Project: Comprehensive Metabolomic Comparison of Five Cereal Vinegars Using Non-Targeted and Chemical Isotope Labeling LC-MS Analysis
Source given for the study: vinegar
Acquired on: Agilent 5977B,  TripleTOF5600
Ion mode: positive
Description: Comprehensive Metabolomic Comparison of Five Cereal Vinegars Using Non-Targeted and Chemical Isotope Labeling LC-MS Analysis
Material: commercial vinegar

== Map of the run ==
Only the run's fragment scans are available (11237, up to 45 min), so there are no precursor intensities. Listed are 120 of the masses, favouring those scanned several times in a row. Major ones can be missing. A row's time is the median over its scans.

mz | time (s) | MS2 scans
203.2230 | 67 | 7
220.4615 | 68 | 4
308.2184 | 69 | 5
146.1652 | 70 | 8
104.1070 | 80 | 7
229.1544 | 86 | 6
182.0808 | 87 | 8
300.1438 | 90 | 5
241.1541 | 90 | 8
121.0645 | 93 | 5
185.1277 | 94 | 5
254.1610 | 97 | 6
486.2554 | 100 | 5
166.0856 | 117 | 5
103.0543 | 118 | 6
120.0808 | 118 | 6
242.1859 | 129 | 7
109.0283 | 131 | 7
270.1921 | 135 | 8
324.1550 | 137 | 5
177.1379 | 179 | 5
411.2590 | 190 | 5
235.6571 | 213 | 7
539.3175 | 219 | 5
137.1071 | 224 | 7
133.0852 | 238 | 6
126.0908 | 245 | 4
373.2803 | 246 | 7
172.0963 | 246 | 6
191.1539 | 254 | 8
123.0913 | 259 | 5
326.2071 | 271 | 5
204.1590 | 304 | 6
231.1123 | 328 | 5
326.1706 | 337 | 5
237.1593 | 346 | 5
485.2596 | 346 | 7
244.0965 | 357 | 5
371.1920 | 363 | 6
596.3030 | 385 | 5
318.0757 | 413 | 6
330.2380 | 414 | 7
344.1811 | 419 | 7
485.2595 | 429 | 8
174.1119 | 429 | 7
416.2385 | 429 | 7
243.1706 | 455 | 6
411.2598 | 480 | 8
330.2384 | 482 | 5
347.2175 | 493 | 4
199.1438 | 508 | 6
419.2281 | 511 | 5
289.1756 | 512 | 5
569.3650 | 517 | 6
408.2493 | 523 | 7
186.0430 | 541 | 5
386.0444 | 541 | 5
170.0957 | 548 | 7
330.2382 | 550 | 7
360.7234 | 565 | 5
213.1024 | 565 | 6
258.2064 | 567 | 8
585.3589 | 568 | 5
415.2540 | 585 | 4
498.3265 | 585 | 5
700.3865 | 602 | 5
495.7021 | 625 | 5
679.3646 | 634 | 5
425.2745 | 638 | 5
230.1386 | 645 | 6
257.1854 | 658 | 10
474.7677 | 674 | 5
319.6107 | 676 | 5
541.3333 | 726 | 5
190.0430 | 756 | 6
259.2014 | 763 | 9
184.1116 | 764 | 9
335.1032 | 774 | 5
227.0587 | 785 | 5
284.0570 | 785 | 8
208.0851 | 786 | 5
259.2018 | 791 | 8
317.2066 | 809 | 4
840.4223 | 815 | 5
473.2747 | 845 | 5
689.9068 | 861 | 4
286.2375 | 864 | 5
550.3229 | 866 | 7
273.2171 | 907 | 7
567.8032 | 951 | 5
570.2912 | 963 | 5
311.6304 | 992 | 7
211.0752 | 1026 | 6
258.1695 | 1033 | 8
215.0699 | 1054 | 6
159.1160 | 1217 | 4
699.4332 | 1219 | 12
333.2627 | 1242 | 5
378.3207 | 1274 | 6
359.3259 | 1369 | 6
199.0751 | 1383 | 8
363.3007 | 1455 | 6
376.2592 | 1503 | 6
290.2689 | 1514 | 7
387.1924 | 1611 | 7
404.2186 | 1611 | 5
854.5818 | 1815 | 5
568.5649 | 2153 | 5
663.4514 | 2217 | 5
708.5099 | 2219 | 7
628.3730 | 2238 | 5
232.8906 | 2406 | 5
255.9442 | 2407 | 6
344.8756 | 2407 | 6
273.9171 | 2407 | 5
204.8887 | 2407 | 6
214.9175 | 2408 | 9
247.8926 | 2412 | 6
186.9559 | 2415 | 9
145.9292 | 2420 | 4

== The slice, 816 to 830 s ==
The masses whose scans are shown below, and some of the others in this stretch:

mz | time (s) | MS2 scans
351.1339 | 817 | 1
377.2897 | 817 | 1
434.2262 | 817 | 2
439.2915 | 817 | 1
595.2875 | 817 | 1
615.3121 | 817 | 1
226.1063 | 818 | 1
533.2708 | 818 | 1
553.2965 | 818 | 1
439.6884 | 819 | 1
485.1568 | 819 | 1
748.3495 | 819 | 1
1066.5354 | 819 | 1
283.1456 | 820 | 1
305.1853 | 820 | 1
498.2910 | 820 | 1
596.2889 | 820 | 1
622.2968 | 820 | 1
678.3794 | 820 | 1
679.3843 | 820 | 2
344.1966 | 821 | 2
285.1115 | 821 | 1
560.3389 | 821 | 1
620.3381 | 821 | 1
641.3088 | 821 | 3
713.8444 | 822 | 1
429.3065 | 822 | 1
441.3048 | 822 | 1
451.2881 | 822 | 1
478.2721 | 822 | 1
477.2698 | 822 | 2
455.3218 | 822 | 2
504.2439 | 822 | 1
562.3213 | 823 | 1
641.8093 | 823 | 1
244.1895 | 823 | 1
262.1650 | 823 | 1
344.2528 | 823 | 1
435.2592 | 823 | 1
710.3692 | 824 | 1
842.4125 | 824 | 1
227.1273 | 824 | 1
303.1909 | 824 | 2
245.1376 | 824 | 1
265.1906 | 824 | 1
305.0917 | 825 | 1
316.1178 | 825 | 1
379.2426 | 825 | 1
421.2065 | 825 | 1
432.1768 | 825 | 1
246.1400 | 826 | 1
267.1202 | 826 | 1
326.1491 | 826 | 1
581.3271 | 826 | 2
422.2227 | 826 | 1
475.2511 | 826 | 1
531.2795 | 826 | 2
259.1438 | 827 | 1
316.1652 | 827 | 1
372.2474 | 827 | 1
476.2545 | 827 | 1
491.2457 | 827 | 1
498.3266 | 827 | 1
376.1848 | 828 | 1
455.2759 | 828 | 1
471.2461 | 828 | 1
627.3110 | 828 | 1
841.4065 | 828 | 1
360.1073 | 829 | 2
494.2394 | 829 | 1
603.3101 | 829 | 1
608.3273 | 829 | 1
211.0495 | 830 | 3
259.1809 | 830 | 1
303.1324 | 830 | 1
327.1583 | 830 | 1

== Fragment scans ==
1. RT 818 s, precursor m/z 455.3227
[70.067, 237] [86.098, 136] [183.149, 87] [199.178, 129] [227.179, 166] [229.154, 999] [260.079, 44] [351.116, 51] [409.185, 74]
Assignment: Likely formula C23H42N4O5 ([M+H]+, ion C23H43N4O5+). This scan alone may not settle the call.
Peak assignments: 229.154 C11H21N2O3+; 227.179 C17H23+; 183.149 C10H19N2O+

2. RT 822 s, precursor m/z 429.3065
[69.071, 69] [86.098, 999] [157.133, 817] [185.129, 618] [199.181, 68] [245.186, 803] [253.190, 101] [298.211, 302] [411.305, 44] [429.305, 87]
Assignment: Likely formula C21H40N4O5 ([M+H]+, ion C21H41N4O5+). Likely class: Polypeptides.
Peak assignments: 429.305 C21H41N4O5+ (precursor); 253.190 C14H25N2O2+; 245.186 C12H25N2O3+; 199.181 C11H23N2O+; 185.129 C9H17N2O2+; 157.133 C8H17N2O+
Ranked candidates for C21H40N4O5 [M+H]+: CC(C)CC(NC(=O)C(CC(C)C)NC(=O)C(CC(C)C)NC(=O)C(C)N)C(=O)O (in silico) 9%; CCC(C)C(NC(=O)C(CC(C)C)NC(=O)C(CC(C)C)NC(=O)C(C)N)C(=O)O (in silico) 3%; none of these 88%

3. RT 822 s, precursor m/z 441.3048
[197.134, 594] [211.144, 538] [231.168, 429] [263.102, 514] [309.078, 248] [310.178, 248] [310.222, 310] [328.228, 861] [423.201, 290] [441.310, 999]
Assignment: Likely formula C22H40N4O5 ([M+H]+, ion C22H41N4O5+).
Peak assignments: 441.310 C22H41N4O5+ (precursor); 328.228 C21H30NO2+; 310.178 C15H24N3O4+; 211.144 C11H19N2O2+; 197.134 C15H17+

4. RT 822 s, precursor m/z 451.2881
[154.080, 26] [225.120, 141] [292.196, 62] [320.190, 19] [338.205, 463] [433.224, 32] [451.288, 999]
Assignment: Comes out with scan 2, and together they fit one molecule, C21H40N4O5, as [M+H]+ there and [M+Na]+ here. That would make the ion C21H40N4NaO5+.
Peak assignments: 451.288 C21H40N4NaO5+ (precursor); 338.205 C15H29N3NaO4+

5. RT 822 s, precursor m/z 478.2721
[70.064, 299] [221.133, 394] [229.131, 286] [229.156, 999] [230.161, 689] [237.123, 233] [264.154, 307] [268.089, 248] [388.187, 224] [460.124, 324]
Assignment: Likely formula C24H36N4O6 ([M+H]+, ion C24H37N4O6+). The selected precursor is its M+1 isotope peak.

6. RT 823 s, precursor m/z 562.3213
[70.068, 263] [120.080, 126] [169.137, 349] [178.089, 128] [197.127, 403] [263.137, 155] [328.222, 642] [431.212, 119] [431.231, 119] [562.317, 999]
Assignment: Low-mass fragments fit 120.080 C8H10N+.

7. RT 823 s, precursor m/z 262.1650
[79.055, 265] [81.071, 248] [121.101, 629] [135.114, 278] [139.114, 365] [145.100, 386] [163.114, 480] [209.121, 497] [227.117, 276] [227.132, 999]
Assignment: Best ion formula, uncertain: C12H24NO5+. Another ion of the same compound would help confirm this. Some main peaks are unassigned, so the spectrum may be mixed.

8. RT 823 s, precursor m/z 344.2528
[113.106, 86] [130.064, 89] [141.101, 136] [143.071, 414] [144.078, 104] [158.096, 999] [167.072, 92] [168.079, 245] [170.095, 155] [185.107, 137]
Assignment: Best ion formula, uncertain: C17H34N3O4+. This scan alone may not settle the call.
Peak assignments: 185.107 C12H13N2+; 168.079 C9H12O3+•; 158.096 C11H12N+; 143.071 C7H11O3+

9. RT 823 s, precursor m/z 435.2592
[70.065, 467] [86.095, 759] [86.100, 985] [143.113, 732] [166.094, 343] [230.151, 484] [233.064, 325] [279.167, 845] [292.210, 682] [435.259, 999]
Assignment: Composition C22H35N4O5+; not identified further. This scan alone may not settle the call.

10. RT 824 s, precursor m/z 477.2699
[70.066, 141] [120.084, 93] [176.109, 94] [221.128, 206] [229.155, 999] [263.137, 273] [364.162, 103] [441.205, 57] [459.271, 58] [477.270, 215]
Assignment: Likely formula C24H36N4O6 ([M+H]+, ion C24H37N4O6+).
Peak assignments: 477.270 C24H37N4O6+ (precursor); 364.162 C18H24N2O6+•; 229.155 C11H21N2O3+; 221.128 C12H17N2O2+; 70.066 C4H8N+

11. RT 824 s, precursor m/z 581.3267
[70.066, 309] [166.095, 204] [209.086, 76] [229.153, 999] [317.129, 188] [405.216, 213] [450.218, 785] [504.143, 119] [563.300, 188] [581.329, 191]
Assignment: Likely formula C27H44N6O8 ([M+H]+, ion C27H45N6O8+). Likely class: Polypeptides. This scan alone may not settle the call.
Peak assignments: 581.329 C27H45N6O8+ (precursor); 317.129 C20H17N2O2+; 70.066 C4H8N+

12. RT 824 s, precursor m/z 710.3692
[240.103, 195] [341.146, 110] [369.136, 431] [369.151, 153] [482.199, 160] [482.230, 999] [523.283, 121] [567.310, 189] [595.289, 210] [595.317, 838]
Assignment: Formula candidates: C43H52NO8+, score 0.11.

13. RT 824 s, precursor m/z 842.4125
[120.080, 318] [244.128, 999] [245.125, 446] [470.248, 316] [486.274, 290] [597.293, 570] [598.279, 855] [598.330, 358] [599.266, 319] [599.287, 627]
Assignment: Unassigned.

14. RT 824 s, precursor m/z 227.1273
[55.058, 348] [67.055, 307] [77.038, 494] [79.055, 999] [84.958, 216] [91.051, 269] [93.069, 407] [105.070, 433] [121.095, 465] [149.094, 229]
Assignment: Best ion formula, uncertain: C12H19O4+. Some main peaks are unassigned, so the spectrum may be mixed.

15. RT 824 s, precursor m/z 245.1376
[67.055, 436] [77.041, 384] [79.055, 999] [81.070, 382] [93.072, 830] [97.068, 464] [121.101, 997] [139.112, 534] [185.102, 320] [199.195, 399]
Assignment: Composition C12H21O5+; not identified further. Some main peaks are unassigned, so the spectrum may be mixed.

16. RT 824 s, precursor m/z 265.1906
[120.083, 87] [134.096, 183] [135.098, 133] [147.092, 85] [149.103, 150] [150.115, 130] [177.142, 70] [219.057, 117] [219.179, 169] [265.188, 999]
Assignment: Low-mass fragments fit 134.096 C9H12N+.

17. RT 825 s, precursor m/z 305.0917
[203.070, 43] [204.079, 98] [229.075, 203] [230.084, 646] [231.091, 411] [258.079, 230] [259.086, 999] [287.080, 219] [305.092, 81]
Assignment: Likely formula C18H12N2O3 ([M+H]+, ion C18H13N2O3+).
Peak assignments: 305.092 C18H13N2O3+ (precursor); 287.080 C18H11N2O2+ (H2O lost); 259.086 C17H11N2O+ (CH2O2 lost); 258.079 C17H10N2O+•; 231.091 C16H11N2+ (C2H2O3 lost); 230.084 C16H10N2+•

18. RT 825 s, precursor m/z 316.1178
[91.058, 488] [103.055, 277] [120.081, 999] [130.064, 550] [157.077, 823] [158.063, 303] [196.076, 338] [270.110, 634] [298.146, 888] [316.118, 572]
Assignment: Best ion formula, uncertain: C17H18NO5+.

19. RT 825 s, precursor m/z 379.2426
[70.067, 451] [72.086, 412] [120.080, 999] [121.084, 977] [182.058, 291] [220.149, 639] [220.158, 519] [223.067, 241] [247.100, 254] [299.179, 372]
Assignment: Likely formula C20H31N3O4 ([M+H]+, ion C20H32N3O4+). The selected precursor is its M+1 isotope peak.

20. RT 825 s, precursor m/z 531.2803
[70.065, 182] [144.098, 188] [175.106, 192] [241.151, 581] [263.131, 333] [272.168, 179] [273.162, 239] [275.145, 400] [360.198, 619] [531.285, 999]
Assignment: Low-mass fragments fit 70.065 C4H8N+.

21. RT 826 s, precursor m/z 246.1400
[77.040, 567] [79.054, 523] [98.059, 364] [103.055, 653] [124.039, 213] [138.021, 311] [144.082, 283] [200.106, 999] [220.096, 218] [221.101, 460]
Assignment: Unassigned.

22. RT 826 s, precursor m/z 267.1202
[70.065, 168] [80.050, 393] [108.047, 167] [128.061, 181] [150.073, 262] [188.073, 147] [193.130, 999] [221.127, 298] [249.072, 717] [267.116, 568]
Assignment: Low-mass fragments fit 70.065 C4H8N+.

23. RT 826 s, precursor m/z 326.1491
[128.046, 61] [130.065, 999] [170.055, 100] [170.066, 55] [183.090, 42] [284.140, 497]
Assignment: Likely formula C18H19N3O3 ([M+H]+, ion C18H20N3O3+).
Peak assignments: 284.140 C16H18N3O2+ (C2H2O lost); 170.055 C6H8N3O3+; 130.065 C9H8N+; 128.046 C4H6N3O2+

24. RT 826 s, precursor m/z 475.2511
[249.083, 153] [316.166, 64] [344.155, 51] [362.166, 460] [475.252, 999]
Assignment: Likely formula C22H36N4O6 ([M+Na]+, ion C22H36N4NaO6+).

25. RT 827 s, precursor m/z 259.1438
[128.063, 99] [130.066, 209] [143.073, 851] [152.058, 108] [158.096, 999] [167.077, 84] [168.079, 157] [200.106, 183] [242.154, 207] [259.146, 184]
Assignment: Formula candidates: C15H19N2O2+, score 0.80. Top candidate: [M+H]+ of C15H18N2O2. Assuming C15H19N2O2+: assigned ions: 200.106 C13H14NO+, 158.096 C11H12N+, 130.066 C9H8N+.

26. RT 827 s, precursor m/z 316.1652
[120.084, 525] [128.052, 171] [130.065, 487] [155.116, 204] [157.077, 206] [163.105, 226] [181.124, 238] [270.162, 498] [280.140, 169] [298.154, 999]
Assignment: Likely formula C17H21N3O3 ([M+H]+, ion C17H22N3O3+).

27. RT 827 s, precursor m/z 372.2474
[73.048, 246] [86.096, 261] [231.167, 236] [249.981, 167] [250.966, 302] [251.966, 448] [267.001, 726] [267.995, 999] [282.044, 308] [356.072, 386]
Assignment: Best ion formula, uncertain: C18H34N3O5+. This scan alone may not settle the call. Some main peaks are unassigned, so the spectrum may be mixed.

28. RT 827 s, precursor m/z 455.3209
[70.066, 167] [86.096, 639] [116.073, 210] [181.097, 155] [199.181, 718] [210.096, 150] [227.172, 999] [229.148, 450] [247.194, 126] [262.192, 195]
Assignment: Likely formula C23H42N4O5 ([M+H]+, ion C23H43N4O5+).
Peak assignments: 262.192 C15H24N3O+; 247.194 C16H25NO+•; 229.148 C15H19NO+•; 199.181 C11H23N2O+; 181.097 C9H13N2O2+; 86.096 C5H12N+

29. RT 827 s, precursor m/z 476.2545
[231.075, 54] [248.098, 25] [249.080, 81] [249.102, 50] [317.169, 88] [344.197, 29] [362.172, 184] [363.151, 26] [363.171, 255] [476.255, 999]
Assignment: Likely formula C22H36N4O6 ([M+Na]+, ion C22H36N4NaO6+). The selected precursor is its M+1 isotope peak.

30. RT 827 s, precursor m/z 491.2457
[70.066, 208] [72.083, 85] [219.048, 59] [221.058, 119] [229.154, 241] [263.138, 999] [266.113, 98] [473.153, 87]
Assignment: Likely formula C24H34N4O7 ([M+H]+, ion C24H35N4O7+).
Peak assignments: 266.113 C12H16N3O4+; 263.138 C14H19N2O3+; 229.154 C11H21N2O3+; 221.058 C13H7N3O+•; 70.066 C4H8N+
Ranked candidates for C24H34N4O7 [M+H]+: CC(C)C(NC(=O)C(N)CCC(=O)O)C(=O)N1CCCC1C(=O)NC(Cc1ccccc1)C(=O)O (in silico) 10%; CCC(C)C(NC(=O)C(N)CC(=O)O)C(=O)N1CCCC1C(=O)NC(Cc1ccccc1)C(=O)O 5%; CC(C)C(N)C(=O)NC(CCC(=O)O)C(=O)N1CCCC1C(=O)NC(Cc1ccccc1)C(=O)O (in silico) 4%; none of these 81%

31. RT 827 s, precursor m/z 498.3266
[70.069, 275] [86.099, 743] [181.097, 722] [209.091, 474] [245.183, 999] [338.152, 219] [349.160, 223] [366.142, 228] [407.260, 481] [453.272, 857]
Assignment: Neutral losses: C2H7N to 453.272.

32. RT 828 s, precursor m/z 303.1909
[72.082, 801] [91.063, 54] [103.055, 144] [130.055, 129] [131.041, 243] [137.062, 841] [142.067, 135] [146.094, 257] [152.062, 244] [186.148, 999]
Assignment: Best ion formula, uncertain: C14H27N2O5+. Another ion of the same compound would help confirm this.

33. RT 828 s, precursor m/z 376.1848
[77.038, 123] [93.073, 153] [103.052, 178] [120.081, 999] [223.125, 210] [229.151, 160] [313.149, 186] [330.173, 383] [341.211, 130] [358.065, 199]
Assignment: Low-mass fragments fit 120.081 C8H10N+, 77.038 C6H5+.

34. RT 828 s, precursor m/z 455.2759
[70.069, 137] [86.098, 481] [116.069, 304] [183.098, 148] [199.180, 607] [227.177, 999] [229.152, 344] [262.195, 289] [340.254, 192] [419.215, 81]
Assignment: Best ion formula, uncertain: C22H37N4O6+. The selected precursor is its M+2 isotope peak.

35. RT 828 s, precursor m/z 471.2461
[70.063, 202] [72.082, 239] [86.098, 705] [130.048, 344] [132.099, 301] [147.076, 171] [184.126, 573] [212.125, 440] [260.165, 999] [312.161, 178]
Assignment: Low-mass fragments fit 147.076 C5H11N2O3+, 72.082 C4H10N+.

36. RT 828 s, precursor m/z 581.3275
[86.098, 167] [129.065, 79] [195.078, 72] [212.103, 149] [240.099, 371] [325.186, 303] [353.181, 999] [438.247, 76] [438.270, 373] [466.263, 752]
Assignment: Likely formula C27H44N6O8 ([M+H]+, ion C27H45N6O8+). Likely class: Polypeptides.
Peak assignments: 438.270 C21H36N5O5+; 438.247 C23H36NO7+; 240.099 C10H14N3O4+; 212.103 C9H14N3O3+; 86.098 C5H12N+

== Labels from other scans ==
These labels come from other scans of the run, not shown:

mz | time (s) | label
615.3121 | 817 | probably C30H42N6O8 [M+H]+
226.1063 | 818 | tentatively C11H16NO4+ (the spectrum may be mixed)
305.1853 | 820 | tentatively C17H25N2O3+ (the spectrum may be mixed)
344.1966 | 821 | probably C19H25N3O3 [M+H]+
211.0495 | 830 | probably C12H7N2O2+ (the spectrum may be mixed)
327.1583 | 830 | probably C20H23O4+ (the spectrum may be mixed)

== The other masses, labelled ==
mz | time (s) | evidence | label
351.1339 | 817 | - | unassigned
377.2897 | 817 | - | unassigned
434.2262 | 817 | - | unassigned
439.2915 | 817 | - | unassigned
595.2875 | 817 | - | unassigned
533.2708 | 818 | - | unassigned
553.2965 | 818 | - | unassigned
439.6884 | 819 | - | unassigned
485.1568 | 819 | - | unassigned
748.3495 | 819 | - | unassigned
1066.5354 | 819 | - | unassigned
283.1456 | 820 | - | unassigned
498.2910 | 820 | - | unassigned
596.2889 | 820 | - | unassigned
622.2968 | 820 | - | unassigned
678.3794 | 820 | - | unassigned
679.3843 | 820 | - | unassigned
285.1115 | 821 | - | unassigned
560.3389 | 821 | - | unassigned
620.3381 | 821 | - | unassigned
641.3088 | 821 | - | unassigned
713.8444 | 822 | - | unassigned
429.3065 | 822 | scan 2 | probably C21H40N4O5 [M+H]+
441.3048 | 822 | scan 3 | probably C22H40N4O5 [M+H]+
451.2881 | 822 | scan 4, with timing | probably [M+Na]+ of the molecule that gives 429.3065 (C21H40N4O5)
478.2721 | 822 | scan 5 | perhaps an isotope peak of C24H37N4O6+
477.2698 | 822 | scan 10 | probably C24H36N4O6 [M+H]+
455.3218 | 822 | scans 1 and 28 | probably C23H42N4O5 [M+H]+
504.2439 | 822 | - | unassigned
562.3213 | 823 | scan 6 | unassigned
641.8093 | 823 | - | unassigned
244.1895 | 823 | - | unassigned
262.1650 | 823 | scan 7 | tentatively C12H24NO5+ (the spectrum may be mixed)
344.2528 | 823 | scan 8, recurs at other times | tentatively C17H34N3O4+ (perhaps background, or a peak's tail)
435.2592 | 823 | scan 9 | probably C22H35N4O5+
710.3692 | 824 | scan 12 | unassigned
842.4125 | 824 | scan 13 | unassigned
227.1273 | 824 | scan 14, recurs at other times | tentatively C12H19O4+ (the spectrum may be mixed) (perhaps background, or a peak's tail)
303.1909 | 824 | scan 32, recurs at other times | tentatively C14H27N2O5+ (perhaps background, or a peak's tail)
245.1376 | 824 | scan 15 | probably C12H21O5+ (the spectrum may be mixed)
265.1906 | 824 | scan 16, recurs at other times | unassigned (perhaps background, or a peak's tail)
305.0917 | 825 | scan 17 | probably C18H12N2O3 [M+H]+
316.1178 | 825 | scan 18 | tentatively C17H18NO5+
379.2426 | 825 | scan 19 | perhaps an isotope peak of C20H32N3O4+
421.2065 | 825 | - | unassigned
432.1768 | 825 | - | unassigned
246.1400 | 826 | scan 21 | unassigned
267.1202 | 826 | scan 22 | unassigned
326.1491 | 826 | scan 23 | probably C18H19N3O3 [M+H]+
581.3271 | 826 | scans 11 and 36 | probably C27H44N6O8 [M+H]+
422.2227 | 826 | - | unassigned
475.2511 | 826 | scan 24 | probably C22H36N4O6 [M+Na]+
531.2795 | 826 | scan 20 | unassigned
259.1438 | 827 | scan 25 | unassigned
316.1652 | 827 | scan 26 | probably C17H21N3O3 [M+H]+
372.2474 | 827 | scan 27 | tentatively C18H34N3O5+ (the spectrum may be mixed)
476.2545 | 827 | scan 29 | perhaps an isotope peak of C22H36N4NaO6+
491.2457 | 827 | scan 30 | probably C24H34N4O7 [M+H]+
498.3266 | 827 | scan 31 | unassigned
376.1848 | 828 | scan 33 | unassigned
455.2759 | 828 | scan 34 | perhaps an isotope peak of C22H37N4O6+
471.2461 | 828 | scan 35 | unassigned
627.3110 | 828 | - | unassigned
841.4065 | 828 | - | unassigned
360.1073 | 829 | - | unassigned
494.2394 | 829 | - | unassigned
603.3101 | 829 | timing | probably [M+Na]+ of the molecule that gives 581.3271 (C27H44N6O8)
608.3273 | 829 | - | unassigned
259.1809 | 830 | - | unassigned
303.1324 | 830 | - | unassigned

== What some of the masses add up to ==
- At 822 s, 2 masses probably come from one molecule, C21H40N4O5: 429.3065 [M+H]+ and 451.2881 [M+Na]+.
- At 826 s, 2 masses probably come from one molecule, C27H44N6O8: 581.3271 [M+H]+ and 603.3101 [M+Na]+.